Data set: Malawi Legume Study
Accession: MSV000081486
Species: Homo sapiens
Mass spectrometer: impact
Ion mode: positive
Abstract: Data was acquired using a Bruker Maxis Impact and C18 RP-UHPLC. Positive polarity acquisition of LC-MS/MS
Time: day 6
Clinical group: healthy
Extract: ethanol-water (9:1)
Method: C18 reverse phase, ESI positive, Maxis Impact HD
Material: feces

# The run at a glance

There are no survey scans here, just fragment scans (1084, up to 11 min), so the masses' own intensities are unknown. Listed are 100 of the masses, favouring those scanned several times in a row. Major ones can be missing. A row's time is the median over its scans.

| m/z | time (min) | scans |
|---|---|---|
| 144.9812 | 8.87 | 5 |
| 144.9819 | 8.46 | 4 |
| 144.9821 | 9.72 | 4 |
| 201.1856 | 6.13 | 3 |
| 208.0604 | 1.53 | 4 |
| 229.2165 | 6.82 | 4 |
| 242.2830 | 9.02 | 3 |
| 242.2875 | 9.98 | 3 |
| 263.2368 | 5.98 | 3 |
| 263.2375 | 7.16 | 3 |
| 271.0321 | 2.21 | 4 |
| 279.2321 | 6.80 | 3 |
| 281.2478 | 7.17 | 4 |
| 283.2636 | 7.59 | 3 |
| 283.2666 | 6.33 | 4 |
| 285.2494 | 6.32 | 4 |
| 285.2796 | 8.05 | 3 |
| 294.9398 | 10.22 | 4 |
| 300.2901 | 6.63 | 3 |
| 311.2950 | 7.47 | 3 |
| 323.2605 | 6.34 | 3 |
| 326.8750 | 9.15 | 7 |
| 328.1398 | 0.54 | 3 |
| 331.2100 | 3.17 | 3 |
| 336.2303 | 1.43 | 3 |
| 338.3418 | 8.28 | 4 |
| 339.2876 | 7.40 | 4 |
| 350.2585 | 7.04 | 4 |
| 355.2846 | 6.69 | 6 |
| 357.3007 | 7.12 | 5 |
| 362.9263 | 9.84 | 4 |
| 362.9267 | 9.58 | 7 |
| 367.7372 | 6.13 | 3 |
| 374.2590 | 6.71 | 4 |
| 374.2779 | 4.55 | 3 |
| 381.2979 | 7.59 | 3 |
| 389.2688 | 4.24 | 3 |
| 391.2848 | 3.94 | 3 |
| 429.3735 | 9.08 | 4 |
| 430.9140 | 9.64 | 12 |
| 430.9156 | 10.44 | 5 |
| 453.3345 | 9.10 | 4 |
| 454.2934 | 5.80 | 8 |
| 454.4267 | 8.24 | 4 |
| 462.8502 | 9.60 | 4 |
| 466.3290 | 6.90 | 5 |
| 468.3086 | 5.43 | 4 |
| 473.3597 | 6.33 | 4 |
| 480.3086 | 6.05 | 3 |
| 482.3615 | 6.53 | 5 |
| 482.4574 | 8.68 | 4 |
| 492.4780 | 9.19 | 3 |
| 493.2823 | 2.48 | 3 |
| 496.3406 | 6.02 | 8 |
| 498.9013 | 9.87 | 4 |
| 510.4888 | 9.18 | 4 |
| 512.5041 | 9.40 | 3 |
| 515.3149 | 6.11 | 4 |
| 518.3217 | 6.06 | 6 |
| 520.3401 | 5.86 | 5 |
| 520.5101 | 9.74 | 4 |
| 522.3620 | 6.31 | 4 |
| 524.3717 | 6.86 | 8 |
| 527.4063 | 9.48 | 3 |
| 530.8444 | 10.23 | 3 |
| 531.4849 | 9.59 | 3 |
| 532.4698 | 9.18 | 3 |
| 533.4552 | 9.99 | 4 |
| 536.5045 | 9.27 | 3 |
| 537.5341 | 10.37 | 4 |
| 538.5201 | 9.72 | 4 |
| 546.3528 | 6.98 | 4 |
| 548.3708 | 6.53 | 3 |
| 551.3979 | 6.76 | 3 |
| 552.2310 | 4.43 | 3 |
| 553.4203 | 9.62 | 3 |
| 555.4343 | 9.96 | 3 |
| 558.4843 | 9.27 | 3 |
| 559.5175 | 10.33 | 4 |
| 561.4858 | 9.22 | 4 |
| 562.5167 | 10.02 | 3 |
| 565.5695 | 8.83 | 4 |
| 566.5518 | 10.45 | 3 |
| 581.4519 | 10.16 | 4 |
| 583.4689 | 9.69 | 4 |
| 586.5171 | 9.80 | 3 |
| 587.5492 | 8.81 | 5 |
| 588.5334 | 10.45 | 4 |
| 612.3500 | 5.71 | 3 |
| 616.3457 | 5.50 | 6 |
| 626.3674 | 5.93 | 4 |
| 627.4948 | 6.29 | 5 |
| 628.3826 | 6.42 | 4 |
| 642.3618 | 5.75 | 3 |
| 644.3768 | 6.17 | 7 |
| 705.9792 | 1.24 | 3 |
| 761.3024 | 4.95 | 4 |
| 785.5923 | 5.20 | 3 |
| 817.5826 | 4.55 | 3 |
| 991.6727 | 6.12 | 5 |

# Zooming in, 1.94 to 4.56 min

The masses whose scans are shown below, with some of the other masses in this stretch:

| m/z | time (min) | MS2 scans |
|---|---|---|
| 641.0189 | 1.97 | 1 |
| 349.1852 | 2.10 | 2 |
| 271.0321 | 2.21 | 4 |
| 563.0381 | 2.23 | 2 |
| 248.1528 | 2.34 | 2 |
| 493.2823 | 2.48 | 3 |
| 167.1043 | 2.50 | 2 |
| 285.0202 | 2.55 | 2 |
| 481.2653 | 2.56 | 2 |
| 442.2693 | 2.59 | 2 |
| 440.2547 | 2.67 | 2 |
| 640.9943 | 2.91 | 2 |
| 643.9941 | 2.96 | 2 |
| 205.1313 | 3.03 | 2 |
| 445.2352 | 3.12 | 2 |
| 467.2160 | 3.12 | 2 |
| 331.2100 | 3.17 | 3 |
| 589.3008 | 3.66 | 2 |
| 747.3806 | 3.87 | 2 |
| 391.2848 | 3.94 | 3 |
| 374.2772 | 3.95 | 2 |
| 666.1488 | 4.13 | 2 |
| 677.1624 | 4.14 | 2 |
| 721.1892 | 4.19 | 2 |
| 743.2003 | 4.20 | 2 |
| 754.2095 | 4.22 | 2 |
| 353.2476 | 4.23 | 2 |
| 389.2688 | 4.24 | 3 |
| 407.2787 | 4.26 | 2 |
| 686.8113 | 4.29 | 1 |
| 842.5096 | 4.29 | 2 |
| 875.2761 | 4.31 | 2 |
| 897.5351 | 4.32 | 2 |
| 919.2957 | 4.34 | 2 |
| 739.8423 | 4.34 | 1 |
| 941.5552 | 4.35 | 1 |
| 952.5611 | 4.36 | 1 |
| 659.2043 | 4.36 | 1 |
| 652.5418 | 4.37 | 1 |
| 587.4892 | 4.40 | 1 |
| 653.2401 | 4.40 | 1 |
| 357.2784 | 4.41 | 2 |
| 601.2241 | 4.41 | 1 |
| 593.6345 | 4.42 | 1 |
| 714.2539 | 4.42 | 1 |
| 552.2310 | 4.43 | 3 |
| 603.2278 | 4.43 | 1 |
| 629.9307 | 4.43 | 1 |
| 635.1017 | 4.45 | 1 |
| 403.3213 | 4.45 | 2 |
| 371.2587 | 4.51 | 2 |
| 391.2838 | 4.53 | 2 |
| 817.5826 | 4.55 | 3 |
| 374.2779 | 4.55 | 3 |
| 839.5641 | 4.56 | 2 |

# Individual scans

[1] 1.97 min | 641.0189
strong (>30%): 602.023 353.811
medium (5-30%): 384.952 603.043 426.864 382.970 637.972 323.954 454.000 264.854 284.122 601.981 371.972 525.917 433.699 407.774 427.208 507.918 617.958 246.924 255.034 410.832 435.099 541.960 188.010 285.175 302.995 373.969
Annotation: Likely inorganic or metal-containing ion. Estimated probability 0.65.

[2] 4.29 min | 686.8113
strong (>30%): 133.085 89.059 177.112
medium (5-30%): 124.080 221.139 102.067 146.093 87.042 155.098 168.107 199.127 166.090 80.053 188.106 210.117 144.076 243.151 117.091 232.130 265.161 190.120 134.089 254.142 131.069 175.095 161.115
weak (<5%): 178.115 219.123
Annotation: Fragments with one fitting formula: 144.076 C5H10N3O2+, 117.091 C6H13O2+, 89.059 C4H9O2+. Often a marker: 89.059 (polyethylene glycol unit); isomers are possible.

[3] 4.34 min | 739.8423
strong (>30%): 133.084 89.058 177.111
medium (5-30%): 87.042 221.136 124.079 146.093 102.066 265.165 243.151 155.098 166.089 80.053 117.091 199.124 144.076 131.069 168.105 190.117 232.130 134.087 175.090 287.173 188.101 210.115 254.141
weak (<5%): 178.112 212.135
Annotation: Fragments with one fitting formula: 144.076 C5H10N3O2+, 117.091 C6H13O2+.

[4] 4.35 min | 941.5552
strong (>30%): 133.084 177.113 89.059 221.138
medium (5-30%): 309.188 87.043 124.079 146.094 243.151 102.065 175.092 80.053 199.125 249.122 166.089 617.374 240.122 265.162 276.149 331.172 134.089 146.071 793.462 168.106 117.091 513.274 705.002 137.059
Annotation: Fragments with one fitting formula: 146.071 C8H8N3+, 117.091 C6H13O2+, 89.059 C4H9O2+. Often a marker: 89.059 (polyethylene glycol unit); isomers are possible.

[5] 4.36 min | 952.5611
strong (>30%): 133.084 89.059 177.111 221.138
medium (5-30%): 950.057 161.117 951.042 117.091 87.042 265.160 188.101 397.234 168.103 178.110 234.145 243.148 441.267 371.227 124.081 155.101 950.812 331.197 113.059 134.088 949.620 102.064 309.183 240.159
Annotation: Best ion formula, uncertain: C52H83KNO12+. This ion alone may not settle the call.

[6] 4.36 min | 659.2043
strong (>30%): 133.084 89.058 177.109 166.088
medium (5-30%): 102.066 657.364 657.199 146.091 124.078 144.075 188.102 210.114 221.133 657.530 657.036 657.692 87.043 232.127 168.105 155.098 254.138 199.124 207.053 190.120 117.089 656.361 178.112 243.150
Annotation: Fragments with one fitting formula: 146.091 C5H12N3O2+.

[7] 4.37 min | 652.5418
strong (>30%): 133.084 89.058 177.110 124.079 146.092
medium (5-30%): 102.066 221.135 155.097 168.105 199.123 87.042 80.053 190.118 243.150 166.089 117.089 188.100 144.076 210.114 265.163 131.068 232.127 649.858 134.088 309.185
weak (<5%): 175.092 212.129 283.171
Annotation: Fragments with one fitting formula: 146.092 C5H12N3O2+, 144.076 C5H10N3O2+, 102.066 C3H8N3O+.

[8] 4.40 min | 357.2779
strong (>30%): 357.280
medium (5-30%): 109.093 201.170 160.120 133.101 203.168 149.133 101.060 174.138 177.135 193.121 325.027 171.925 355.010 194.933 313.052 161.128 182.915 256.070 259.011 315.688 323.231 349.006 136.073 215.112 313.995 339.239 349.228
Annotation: Composition C24H37O2+; not identified further. This scan alone may not settle the call.

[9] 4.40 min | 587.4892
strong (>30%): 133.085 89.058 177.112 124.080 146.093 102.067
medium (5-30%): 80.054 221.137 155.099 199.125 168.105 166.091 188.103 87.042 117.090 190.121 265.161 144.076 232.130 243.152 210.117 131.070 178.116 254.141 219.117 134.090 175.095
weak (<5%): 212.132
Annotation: Best ion formula, uncertain: C34H67O7+. Estimated probability 0.56.
Candidates, with the chance of each: C=CCCCCCCCCCOCCOCCOCCOCCOCCOCCOCCCCCCCCCC=C as [M+H]+ (0.15); CCCCCCCCCCCCCCCCCCOCCOCCOCCOCCOCCOCCOCCOCCO as [M+H-2H2O]+ (0.06); not listed (0.79)
Peak assignments: 175.095 C8H15O4+; 131.070 C6H11O3+; 117.090 C6H13O2+

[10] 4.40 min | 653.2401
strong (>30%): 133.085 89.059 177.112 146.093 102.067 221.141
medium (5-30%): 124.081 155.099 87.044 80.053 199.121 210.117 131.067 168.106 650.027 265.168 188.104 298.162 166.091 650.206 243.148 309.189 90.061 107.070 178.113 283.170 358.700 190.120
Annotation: Fragments with one fitting formula: 107.070 C4H11O3+, 89.059 C4H9O2+, 87.044 C4H7O2+. Often a marker: 89.059 (polyethylene glycol unit); isomers are possible.

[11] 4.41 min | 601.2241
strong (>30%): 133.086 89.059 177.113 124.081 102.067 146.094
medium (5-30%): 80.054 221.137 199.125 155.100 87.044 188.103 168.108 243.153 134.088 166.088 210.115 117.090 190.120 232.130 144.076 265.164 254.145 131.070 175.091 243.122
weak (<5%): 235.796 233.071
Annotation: Fragments with one fitting formula: 144.076 C5H10N3O2+, 133.086 C6H13O3+, 131.070 C6H11O3+, 89.059 C4H9O2+, 87.044 C4H7O2+. Often a marker: 133.086 (polyethylene glycol unit), 89.059 (polyethylene glycol unit); isomers are possible.

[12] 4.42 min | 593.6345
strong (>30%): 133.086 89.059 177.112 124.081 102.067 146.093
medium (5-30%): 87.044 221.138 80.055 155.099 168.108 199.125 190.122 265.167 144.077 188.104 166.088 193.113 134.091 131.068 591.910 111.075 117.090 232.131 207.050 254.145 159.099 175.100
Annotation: Fragments with one fitting formula: 133.086 C6H13O3+, 89.059 C4H9O2+, 87.044 C4H7O2+. Often a marker: 133.086 (polyethylene glycol unit), 89.059 (polyethylene glycol unit); isomers are possible.

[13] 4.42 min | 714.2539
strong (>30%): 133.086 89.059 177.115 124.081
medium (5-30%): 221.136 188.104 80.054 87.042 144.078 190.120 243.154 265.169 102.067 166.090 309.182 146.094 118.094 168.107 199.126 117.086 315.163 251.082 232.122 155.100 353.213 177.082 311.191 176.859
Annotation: Fragments with one fitting formula: 133.086 C6H13O3+, 89.059 C4H9O2+. Often a marker: 133.086 (polyethylene glycol unit), 89.059 (polyethylene glycol unit); isomers are possible.

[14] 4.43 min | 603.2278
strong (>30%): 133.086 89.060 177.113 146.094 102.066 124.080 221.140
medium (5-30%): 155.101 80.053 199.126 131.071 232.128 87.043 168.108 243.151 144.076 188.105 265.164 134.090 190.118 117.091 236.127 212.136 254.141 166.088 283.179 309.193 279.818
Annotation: Fragments with one fitting formula: 144.076 C5H10N3O2+, 133.086 C6H13O3+, 131.071 C6H11O3+, 117.091 C6H13O2+, 89.060 C4H9O2+, 87.043 C4H7O2+. Often a marker: 133.086 (polyethylene glycol unit), 89.060 (polyethylene glycol unit); isomers are possible.

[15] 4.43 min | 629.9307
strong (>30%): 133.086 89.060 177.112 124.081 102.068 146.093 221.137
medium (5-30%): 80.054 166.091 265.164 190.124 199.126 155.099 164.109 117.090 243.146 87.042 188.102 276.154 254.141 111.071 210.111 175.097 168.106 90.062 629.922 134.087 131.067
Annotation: Fragments with one fitting formula: 133.086 C6H13O3+, 89.060 C4H9O2+. Often a marker: 133.086 (polyethylene glycol unit), 89.060 (polyethylene glycol unit); isomers are possible.

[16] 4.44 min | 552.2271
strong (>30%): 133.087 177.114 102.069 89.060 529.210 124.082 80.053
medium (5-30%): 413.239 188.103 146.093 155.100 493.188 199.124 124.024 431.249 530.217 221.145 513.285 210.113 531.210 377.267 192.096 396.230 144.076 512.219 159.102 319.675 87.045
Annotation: Fragments with one fitting formula: 144.076 C5H10N3O2+, 89.060 C4H9O2+. Often a marker: 89.060 (polyethylene glycol unit); isomers are possible.

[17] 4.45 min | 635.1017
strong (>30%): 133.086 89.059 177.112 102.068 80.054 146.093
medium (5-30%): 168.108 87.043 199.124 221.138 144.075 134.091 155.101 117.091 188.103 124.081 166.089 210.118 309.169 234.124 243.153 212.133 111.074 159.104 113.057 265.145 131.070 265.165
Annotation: Fragments with one fitting formula: 133.086 C6H13O3+, 131.070 C6H11O3+, 117.091 C6H13O2+, 89.059 C4H9O2+, 87.043 C4H7O2+. Often a marker: 133.086 (polyethylene glycol unit), 89.059 (polyethylene glycol unit); isomers are possible.

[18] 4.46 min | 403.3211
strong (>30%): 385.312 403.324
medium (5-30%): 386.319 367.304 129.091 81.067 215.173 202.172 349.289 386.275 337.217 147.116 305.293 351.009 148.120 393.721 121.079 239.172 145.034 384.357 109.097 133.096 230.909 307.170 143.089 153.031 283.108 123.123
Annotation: Composition C26H43O3+; not identified further. This scan alone may not settle the call.

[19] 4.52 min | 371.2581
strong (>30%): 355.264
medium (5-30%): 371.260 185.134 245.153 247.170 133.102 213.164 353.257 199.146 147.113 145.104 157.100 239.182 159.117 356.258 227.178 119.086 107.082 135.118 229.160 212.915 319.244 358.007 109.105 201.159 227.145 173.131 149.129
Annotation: Composition C24H35O3+; not identified further. This scan alone may not settle the call.

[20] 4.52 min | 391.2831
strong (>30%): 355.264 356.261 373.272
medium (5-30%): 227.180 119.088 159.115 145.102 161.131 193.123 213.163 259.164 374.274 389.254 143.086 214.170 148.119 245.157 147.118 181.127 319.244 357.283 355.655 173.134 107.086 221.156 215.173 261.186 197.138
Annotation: Composition C24H39O4+; not identified further. This scan alone may not settle the call.

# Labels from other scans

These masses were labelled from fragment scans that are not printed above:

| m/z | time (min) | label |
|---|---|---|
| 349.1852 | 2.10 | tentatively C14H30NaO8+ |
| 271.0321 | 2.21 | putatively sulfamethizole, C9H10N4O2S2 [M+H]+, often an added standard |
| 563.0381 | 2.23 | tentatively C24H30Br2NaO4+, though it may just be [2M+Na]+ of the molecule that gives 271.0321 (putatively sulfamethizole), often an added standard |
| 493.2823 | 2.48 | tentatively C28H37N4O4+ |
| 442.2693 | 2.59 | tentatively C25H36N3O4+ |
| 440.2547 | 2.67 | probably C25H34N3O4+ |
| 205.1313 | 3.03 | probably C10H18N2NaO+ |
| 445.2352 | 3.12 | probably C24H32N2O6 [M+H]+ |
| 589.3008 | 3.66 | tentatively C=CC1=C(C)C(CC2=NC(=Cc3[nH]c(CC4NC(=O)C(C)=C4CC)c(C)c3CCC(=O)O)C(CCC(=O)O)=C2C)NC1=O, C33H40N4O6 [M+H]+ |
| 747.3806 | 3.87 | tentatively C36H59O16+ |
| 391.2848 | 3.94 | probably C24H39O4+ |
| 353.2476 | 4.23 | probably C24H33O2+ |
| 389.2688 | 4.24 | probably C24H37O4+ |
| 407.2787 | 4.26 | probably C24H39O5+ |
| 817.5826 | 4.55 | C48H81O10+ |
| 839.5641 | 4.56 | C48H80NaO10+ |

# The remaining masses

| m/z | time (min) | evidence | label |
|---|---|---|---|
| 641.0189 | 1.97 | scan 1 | probably an inorganic or metal-containing ion |
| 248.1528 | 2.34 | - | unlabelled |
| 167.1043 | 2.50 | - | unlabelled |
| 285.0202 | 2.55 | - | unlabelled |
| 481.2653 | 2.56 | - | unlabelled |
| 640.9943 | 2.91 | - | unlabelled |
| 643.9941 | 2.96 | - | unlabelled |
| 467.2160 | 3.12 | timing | probably [M+Na]+ of the molecule that gives 445.2352 (C24H32N2O6) |
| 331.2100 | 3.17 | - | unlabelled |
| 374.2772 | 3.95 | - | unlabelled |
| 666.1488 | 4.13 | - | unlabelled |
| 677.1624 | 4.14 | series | likely a PEG-type polymer or detergent, in a series with steps of C2H4O |
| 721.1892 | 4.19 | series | likely a PEG-type polymer or detergent, in a series with steps of C2H4O |
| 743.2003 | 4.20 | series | likely a PEG-type polymer or detergent, in a series with steps of C2H4O |
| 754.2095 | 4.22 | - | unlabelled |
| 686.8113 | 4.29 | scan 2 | unlabelled |
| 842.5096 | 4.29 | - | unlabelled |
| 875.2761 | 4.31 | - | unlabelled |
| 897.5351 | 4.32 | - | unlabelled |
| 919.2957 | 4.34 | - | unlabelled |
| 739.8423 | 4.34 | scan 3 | unlabelled |
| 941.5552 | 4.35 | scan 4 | unlabelled |
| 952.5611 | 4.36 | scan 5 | tentatively C52H83KNO12+ |
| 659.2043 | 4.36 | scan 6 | unlabelled |
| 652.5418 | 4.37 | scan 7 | unlabelled |
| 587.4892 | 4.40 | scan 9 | tentatively C34H67O7+ |
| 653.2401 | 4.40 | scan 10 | unlabelled |
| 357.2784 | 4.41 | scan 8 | probably C24H37O2+ |
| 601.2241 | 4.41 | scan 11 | unlabelled |
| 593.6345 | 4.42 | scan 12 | unlabelled |
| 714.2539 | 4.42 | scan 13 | unlabelled |
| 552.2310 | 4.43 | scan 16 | unlabelled |
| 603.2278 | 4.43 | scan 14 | unlabelled |
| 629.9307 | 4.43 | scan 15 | unlabelled |
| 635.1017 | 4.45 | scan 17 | unlabelled |
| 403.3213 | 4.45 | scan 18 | probably C26H43O3+ |
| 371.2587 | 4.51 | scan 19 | probably C24H35O3+ |
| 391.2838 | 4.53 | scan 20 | probably C24H39O4+ |
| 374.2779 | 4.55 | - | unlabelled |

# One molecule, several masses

- At 3.12 min, 2 masses probably come from one molecule, C24H32N2O6: 445.2352 [M+H]+ and 467.2160 [M+Na]+.